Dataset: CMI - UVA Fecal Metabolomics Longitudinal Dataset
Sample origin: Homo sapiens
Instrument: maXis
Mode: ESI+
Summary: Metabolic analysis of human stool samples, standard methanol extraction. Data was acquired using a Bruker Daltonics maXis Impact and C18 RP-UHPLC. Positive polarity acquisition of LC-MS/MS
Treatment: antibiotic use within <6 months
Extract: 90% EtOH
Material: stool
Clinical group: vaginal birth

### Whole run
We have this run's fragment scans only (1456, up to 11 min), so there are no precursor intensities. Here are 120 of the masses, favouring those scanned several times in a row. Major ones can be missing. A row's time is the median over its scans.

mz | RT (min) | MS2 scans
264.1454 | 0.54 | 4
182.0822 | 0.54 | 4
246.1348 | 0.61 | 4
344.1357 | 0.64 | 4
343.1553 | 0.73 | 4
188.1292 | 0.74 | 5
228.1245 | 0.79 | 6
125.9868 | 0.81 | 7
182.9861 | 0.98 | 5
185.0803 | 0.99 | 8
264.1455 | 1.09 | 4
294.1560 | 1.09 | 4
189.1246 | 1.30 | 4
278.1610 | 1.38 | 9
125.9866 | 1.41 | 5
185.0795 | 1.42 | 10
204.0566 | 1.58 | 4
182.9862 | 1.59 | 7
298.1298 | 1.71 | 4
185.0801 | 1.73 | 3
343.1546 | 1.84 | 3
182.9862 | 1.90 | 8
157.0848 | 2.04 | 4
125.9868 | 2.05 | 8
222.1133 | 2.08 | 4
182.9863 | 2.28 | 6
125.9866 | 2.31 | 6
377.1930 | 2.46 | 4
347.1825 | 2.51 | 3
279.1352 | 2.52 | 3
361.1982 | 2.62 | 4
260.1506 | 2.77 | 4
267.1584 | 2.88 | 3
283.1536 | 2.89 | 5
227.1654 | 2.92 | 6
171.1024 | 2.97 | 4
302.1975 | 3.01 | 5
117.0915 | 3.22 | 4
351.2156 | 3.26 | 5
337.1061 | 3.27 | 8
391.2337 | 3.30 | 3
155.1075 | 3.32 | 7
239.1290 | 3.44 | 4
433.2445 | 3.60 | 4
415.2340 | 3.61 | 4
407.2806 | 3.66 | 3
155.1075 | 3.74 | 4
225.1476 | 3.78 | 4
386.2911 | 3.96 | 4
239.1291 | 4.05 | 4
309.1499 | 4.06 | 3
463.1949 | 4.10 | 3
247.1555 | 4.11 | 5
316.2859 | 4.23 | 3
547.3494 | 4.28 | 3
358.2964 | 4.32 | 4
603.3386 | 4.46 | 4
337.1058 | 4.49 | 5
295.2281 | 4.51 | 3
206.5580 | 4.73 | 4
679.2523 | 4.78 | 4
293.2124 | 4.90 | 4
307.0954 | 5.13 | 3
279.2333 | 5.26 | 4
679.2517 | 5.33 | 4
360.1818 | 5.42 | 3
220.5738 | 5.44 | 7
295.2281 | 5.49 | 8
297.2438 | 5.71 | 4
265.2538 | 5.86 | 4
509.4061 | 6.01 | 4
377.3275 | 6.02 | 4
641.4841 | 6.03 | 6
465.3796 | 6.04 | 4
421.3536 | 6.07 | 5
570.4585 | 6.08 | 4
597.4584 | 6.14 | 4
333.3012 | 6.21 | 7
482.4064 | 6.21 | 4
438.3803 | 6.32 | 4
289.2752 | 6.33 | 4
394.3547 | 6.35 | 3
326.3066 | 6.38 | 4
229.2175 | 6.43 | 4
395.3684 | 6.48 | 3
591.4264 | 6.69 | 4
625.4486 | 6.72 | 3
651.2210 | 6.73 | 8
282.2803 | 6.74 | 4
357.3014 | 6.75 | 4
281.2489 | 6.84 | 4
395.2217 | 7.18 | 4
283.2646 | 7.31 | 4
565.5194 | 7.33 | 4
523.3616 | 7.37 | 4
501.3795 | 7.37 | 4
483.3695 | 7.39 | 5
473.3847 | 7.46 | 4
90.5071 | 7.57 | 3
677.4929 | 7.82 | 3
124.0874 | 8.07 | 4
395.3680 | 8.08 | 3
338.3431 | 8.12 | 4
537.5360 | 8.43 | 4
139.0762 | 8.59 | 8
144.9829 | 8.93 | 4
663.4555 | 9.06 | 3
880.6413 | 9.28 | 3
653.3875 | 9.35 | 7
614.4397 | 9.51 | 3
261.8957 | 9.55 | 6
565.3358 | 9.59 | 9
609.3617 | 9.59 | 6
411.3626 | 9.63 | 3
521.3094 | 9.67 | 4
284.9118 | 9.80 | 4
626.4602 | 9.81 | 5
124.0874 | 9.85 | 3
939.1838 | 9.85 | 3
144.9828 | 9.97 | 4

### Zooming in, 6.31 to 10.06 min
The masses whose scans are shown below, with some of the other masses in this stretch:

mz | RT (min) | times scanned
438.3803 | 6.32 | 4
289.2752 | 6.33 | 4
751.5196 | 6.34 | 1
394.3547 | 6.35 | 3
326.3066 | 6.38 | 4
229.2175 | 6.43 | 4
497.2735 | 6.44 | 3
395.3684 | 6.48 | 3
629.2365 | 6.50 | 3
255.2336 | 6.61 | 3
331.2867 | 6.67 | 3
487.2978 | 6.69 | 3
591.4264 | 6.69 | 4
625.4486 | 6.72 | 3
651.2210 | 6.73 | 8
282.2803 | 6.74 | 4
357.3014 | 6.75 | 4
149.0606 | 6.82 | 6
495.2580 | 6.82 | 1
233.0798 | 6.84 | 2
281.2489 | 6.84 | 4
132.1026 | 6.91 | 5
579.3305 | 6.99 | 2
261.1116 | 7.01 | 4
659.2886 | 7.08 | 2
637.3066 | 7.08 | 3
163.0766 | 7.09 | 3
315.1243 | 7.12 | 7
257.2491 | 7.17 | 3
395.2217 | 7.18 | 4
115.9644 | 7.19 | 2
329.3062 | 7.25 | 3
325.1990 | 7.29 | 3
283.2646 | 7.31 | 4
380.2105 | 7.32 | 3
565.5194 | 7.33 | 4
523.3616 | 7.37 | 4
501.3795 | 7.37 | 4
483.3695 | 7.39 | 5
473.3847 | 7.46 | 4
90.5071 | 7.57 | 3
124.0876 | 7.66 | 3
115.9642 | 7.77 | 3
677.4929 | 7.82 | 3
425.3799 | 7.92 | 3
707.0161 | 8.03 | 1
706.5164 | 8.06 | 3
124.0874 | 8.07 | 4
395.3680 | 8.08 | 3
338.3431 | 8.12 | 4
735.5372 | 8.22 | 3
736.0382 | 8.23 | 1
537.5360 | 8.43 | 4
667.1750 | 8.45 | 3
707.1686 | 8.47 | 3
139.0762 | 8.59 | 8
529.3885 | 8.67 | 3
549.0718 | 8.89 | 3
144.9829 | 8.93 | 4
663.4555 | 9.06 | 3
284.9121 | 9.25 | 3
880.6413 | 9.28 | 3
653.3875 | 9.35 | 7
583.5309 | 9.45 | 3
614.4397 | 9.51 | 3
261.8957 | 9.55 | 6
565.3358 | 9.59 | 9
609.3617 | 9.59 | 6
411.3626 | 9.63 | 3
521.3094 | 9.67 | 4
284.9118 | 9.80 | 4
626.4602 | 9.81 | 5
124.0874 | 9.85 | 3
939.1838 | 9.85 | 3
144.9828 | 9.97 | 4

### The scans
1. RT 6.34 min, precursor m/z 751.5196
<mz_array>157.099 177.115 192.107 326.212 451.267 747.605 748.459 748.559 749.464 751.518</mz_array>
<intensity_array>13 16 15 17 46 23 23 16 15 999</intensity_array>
Tentative composition C37H76NaO13+. Another ion of the same compound would help confirm this.

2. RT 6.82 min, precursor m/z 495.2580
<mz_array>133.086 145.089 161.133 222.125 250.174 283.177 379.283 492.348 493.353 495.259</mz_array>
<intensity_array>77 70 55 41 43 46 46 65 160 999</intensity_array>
Low-mass fragments fit 161.133 C12H17+. No confident formula. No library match.

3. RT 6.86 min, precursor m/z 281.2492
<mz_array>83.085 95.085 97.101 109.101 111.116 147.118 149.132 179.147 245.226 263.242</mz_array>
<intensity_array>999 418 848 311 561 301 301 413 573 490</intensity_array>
The ion is C18H33O2+. A better scan would help confirm this.

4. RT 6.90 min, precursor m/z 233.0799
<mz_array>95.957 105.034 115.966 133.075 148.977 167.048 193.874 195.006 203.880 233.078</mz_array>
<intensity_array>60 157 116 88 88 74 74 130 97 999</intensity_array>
Tentative composition C11H14NaO4+. Another ion of the same compound would help confirm this.

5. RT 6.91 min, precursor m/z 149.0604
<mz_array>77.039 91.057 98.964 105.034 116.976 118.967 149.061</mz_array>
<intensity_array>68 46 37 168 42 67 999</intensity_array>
[M+H]+ of C9H8O2; best candidate, uncertain: Cinnamic acid, O=C(O)C=Cc1ccccc1. Confidence 0.61.
Fragment ions: 149.061 C9H9O2+ (precursor); 105.034 C7H5O+ (loss of C2H4O); 77.039 C6H5+ (loss of C3H4O2)
Chance of each structure for C9H8O2 [M+H]+: Cinnamic acid, O=C(O)C=Cc1ccccc1 (0.61); Vinyl benzoate, C=COC(=O)c1ccccc1 (0.08); none of these (0.31)

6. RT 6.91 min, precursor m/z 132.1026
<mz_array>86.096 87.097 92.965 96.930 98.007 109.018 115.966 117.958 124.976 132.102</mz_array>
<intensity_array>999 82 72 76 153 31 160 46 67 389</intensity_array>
[M+H]+ of C6H13NO2; a weak lead is Leucine, CC(C)CC(N)C(=O)O or something close to it. Confidence 0.51. Likely class: Carboxylic acids and derivatives.
Fragment ions: 132.102 C6H14NO2+ (precursor); 86.096 C5H12N+ (loss of CH2O2)

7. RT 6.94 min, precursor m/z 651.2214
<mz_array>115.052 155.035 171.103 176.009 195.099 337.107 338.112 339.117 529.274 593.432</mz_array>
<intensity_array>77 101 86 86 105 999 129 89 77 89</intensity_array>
Tentative composition C36H36NaO10+. A better scan would help confirm this. Confidence 0.81.
Fragment ions: 339.117 C27H15+; 337.107 C18H18NaO5+; 195.099 C9H16NaO3+; 171.103 C9H15O3+; 155.035 C7H7O4+

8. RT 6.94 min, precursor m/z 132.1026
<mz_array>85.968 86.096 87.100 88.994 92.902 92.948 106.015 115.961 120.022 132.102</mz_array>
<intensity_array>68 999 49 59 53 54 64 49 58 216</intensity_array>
Ion C6H14NO2+, likely [M+H]+ of C6H13NO2; structure open. A better scan would help confirm this. Confidence 0.93.
Fragment ions: 132.102 C6H14NO2+ (precursor); 86.096 C5H12N+ (loss of CH2O2)
Chance of each structure for C6H13NO2 [M+H]+: Leucine, CC(C)CC(N)C(=O)O (0.47); Isoleucine, CCC(C)C(N)C(=O)O (0.06); none of these (0.47)

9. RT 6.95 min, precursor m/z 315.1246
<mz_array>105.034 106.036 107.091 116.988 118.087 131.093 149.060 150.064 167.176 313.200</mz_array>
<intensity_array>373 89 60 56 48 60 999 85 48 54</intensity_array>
[M+H]+ of C18H18O5; probably Diethylene glycol dibenzoate, O=C(OCCOCCOC(=O)c1ccccc1)c1ccccc1 or a near isomer. Confidence 0.70.
Fragment ions: 149.060 C9H9O2+; 105.034 C7H5O+
Chance of each structure for C18H18O5 [M+H]+: Diethylene glycol dibenzoate, O=C(OCCOCCOC(=O)c1ccccc1)c1ccccc1 (0.43); none of these (0.57)

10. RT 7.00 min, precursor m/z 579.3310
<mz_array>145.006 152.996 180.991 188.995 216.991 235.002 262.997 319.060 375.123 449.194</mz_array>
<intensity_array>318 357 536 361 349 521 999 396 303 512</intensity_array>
Tentative composition C28H52O10P+. Confidence 0.67.
Fragment ions: 449.194 C20H34O9P+; 262.997 C8H8O8P+; 188.995 C6H6O5P+; 180.991 C4H6O6P+; 152.996 C3H6O5P+; 145.006 C5H6O3P+

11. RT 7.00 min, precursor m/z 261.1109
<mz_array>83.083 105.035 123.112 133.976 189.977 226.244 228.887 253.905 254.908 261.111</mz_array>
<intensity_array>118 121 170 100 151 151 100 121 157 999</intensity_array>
Tentative composition C13H18NaO4+. A better scan would help confirm this.

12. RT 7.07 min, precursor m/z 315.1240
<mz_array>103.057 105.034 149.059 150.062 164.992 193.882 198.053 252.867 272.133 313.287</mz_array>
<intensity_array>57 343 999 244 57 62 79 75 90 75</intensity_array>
[M+H]+ of C18H18O5; a weak lead is Diethylene glycol dibenzoate, O=C(OCCOCCOC(=O)c1ccccc1)c1ccccc1 or something close to it. A better scan would help confirm this. Confidence 0.54.
Fragment ions: 149.059 C9H9O2+; 105.034 C7H5O+
Chance of each structure for C18H18O5 [M+H]+: Diethylene glycol dibenzoate, O=C(OCCOCCOC(=O)c1ccccc1)c1ccccc1 (0.39); none of these (0.61)

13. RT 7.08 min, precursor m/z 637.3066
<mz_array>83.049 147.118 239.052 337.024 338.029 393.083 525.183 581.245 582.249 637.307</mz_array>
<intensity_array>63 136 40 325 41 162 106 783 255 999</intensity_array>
Tentative composition C33H51O8P2+. Confidence 0.58.
Fragment ions: 637.307 C33H51O8P2+ (precursor); 581.245 C29H43O8P2+ (loss of C4H8); 525.183 C25H35O8P2+; 337.024 C11H15O8P2+; 147.118 C11H15+; 83.049 C5H7O+
Chance of each structure for C33H50O8P2 [M+H]+: CC(C)(C)c1ccc(OP2(=O)OCC3(CO2)COP(=O)(Oc2ccc(C(C)(C)C)cc2C(C)(C)C)OC3)c(C(C)(C)C)c1 (0.47); none of these (0.53)

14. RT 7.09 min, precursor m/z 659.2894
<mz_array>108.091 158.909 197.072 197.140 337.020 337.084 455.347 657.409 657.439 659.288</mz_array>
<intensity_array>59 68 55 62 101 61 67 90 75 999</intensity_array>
Tentative composition C33H50NaO8P2+. Another ion of the same compound would help confirm this.

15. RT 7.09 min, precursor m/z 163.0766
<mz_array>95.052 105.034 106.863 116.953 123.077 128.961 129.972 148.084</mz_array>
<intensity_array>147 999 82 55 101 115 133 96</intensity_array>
The ion is C10H11O2+. A better scan would help confirm this. Confidence 0.97.
Fragment ions: 105.034 C7H5O+ (loss of C3H6O)

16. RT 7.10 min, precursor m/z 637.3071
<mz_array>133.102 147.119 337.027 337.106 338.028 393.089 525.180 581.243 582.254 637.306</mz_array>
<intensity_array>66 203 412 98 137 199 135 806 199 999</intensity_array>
Tentative composition C33H51O8P2+. Confidence 0.70.
Fragment ions: 637.306 C33H51O8P2+ (precursor); 582.254 C29H44O8P2+•; 581.243 C29H43O8P2+ (loss of C4H8); 525.180 C25H35O8P2+; 337.027 C18H10O5P+; 133.102 C10H13+
Chance of each structure for C33H50O8P2 [M+H]+: CC(C)(C)c1ccc(OP2(=O)OCC3(CO2)COP(=O)(Oc2ccc(C(C)(C)C)cc2C(C)(C)C)OC3)c(C(C)(C)C)c1 (0.48); none of these (0.52)

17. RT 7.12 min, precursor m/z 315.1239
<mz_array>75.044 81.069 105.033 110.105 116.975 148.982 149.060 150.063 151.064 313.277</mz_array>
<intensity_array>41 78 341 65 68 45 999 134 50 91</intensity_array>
[M+H]+ of C18H18O5; a weak lead is Diethylene glycol dibenzoate, O=C(OCCOCCOC(=O)c1ccccc1)c1ccccc1 or something close to it. A better scan would help confirm this. Confidence 0.54.
Fragment ions: 149.060 C9H9O2+; 105.033 C7H5O+; 75.044 C3H7O2+
Chance of each structure for C18H18O5 [M+H]+: Diethylene glycol dibenzoate, O=C(OCCOCCOC(=O)c1ccccc1)c1ccccc1 (0.39); none of these (0.61)

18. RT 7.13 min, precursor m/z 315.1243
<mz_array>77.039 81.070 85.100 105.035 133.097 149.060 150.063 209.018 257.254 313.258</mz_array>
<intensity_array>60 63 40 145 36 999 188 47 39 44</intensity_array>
[M+H]+ of C18H18O5; a weak lead is Diethylene glycol dibenzoate, O=C(OCCOCCOC(=O)c1ccccc1)c1ccccc1 or something close to it. A better scan would help confirm this. Confidence 0.54.
Fragment ions: 149.060 C9H9O2+; 81.070 C6H9+; 77.039 C6H5+
Chance of each structure for C18H18O5 [M+H]+: Diethylene glycol dibenzoate, O=C(OCCOCCOC(=O)c1ccccc1)c1ccccc1 (0.39); none of these (0.61)

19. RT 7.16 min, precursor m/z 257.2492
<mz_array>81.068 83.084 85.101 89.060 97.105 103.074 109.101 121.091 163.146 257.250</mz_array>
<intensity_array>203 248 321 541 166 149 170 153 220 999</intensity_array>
Low-mass fragments fit 89.060 C4H9O2+, 85.101 C6H13+. No confident formula. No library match.

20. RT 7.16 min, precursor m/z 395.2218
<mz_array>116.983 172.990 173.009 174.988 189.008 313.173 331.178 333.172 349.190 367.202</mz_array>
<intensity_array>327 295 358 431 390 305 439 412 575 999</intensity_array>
No confident formula. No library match.

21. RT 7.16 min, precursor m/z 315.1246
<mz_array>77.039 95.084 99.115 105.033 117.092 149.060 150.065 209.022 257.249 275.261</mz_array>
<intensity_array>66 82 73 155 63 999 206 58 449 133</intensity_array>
Ion C18H19O5+, likely [M+H]+ of C18H18O5; structure open. Confidence 0.80.
Fragment ions: 149.060 C9H9O2+; 117.092 C6H13O2+; 105.033 C7H5O+; 77.039 C6H5+
Chance of each structure for C18H18O5 [M+H]+: Diethylene glycol dibenzoate, O=C(OCCOCCOC(=O)c1ccccc1)c1ccccc1 (0.43); none of these (0.57)

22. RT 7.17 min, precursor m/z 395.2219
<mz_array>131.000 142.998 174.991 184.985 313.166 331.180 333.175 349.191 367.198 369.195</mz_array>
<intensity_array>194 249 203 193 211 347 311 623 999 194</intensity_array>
Low-mass fragments fit 142.998 C5H3O5+. No confident formula. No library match.

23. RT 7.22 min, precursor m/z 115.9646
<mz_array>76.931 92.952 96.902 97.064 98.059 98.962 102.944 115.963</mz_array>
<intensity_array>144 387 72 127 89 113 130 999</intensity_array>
Reads as inorganic or metal-containing ion. Confidence 0.80.

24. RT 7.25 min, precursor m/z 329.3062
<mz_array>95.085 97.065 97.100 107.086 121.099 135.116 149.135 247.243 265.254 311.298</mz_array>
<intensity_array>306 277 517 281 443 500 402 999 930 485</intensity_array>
The ion is C20H41O3+. A better scan would help confirm this. Confidence 0.97.
Fragment ions: 265.254 C18H33O+; 247.243 C18H31+; 135.116 C10H15+; 107.086 C8H11+; 97.065 C6H9O+

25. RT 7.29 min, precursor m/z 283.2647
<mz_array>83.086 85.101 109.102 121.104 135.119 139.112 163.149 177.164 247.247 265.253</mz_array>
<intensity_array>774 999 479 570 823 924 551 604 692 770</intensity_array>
The ion is C18H35O2+. A better scan would help confirm this.

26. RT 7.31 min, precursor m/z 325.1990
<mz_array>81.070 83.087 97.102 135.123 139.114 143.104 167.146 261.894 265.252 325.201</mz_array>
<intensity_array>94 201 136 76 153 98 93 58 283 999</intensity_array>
Low-mass fragments fit 81.070 C6H9+. No confident formula. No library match.

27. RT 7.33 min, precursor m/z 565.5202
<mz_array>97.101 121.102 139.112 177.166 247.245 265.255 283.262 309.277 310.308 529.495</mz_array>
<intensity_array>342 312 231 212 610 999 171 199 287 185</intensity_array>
The ion is C36H69O4+. A better scan would help confirm this.

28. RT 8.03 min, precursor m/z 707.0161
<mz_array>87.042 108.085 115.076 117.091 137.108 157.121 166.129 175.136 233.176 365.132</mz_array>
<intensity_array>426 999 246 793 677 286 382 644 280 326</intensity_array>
Low-mass fragments fit 137.108 C8H13N2+, 117.091 C6H13O2+. No confident formula. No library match.

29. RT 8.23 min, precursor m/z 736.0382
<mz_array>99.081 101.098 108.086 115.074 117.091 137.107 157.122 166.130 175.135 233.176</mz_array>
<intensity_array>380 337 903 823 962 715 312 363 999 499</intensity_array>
Low-mass fragments fit 137.107 C8H13N2+, 117.091 C6H13O2+, 99.081 C6H11O+. No confident formula. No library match.

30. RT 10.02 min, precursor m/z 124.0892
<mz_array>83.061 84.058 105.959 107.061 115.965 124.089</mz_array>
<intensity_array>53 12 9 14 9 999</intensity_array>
Low-mass fragments fit 83.061 C4H7N2+. No confident formula. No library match.

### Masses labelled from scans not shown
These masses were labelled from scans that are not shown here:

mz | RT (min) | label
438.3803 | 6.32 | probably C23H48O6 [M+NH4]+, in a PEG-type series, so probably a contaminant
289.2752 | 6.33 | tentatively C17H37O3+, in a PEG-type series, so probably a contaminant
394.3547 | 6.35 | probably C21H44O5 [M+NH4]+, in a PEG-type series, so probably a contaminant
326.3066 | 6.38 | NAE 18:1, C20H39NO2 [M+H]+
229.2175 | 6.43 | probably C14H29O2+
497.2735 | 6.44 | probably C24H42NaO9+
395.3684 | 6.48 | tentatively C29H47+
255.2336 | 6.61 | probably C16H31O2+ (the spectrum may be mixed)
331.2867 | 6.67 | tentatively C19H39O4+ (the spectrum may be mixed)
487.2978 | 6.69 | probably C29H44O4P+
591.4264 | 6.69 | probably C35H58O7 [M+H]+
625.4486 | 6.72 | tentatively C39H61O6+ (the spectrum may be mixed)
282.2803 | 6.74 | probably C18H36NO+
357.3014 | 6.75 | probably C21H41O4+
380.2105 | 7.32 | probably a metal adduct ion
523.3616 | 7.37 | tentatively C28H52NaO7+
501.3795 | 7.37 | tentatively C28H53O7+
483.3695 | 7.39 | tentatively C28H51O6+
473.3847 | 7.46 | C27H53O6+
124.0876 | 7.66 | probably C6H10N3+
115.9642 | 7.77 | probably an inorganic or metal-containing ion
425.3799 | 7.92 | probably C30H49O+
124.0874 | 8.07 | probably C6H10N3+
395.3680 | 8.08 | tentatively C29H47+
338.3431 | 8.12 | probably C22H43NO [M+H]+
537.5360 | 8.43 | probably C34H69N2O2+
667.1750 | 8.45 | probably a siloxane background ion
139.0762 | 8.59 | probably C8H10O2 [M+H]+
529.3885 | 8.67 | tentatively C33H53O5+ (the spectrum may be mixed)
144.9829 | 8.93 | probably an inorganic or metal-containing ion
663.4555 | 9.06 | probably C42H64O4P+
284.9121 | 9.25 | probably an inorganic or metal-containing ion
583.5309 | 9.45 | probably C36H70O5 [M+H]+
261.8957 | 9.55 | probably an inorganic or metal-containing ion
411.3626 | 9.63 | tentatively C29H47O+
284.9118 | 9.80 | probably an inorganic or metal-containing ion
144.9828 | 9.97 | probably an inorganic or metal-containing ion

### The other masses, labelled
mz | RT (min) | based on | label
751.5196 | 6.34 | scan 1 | tentatively C37H76NaO13+
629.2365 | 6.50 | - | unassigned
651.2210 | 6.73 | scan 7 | tentatively C36H36NaO10+
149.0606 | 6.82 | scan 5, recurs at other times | tentatively Cinnamic acid, C9H8O2 [M+H]+ (perhaps background, or a peak's tail)
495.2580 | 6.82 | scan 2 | unassigned
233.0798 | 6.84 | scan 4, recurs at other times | tentatively C11H14NaO4+ (perhaps background, or a peak's tail)
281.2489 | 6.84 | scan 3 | probably C18H33O2+
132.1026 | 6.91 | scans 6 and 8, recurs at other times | tentatively Leucine or an isomer, C6H13NO2 [M+H]+ (perhaps background, or a peak's tail)
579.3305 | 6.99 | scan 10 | tentatively C28H52O10P+
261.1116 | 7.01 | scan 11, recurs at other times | tentatively C13H18NaO4+ (perhaps background, or a peak's tail)
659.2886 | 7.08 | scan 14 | tentatively C33H50NaO8P2+
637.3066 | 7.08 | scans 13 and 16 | tentatively C33H51O8P2+
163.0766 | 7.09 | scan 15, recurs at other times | probably C10H11O2+ (perhaps background, or a peak's tail)
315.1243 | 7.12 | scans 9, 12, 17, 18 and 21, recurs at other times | likely Diethylene glycol dibenzoate or an isomer, C18H18O5 [M+H]+, usually a lab contaminant (perhaps background, or a peak's tail)
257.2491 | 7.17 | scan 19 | unassigned
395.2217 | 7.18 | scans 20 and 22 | unassigned
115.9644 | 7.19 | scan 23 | probably an inorganic or metal-containing ion
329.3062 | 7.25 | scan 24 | probably C20H41O3+
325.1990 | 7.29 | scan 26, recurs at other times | unassigned (perhaps background, or a peak's tail)
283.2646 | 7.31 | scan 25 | probably C18H35O2+
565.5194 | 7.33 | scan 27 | probably C36H69O4+
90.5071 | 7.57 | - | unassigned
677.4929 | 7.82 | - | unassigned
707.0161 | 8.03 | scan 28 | unassigned
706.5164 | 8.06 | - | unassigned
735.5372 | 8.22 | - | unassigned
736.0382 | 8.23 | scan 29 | unassigned
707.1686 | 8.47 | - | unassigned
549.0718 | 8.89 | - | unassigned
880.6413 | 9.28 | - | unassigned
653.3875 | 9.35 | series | likely an ethoxylated polymer, in a series with steps of C2H4O
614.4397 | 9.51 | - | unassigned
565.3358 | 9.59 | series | likely an ethoxylated polymer, in a series with steps of C2H4O
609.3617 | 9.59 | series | likely an ethoxylated polymer, in a series with steps of C2H4O
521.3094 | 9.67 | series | likely an ethoxylated polymer, in a series with steps of C2H4O
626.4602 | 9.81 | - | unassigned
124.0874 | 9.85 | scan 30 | unassigned
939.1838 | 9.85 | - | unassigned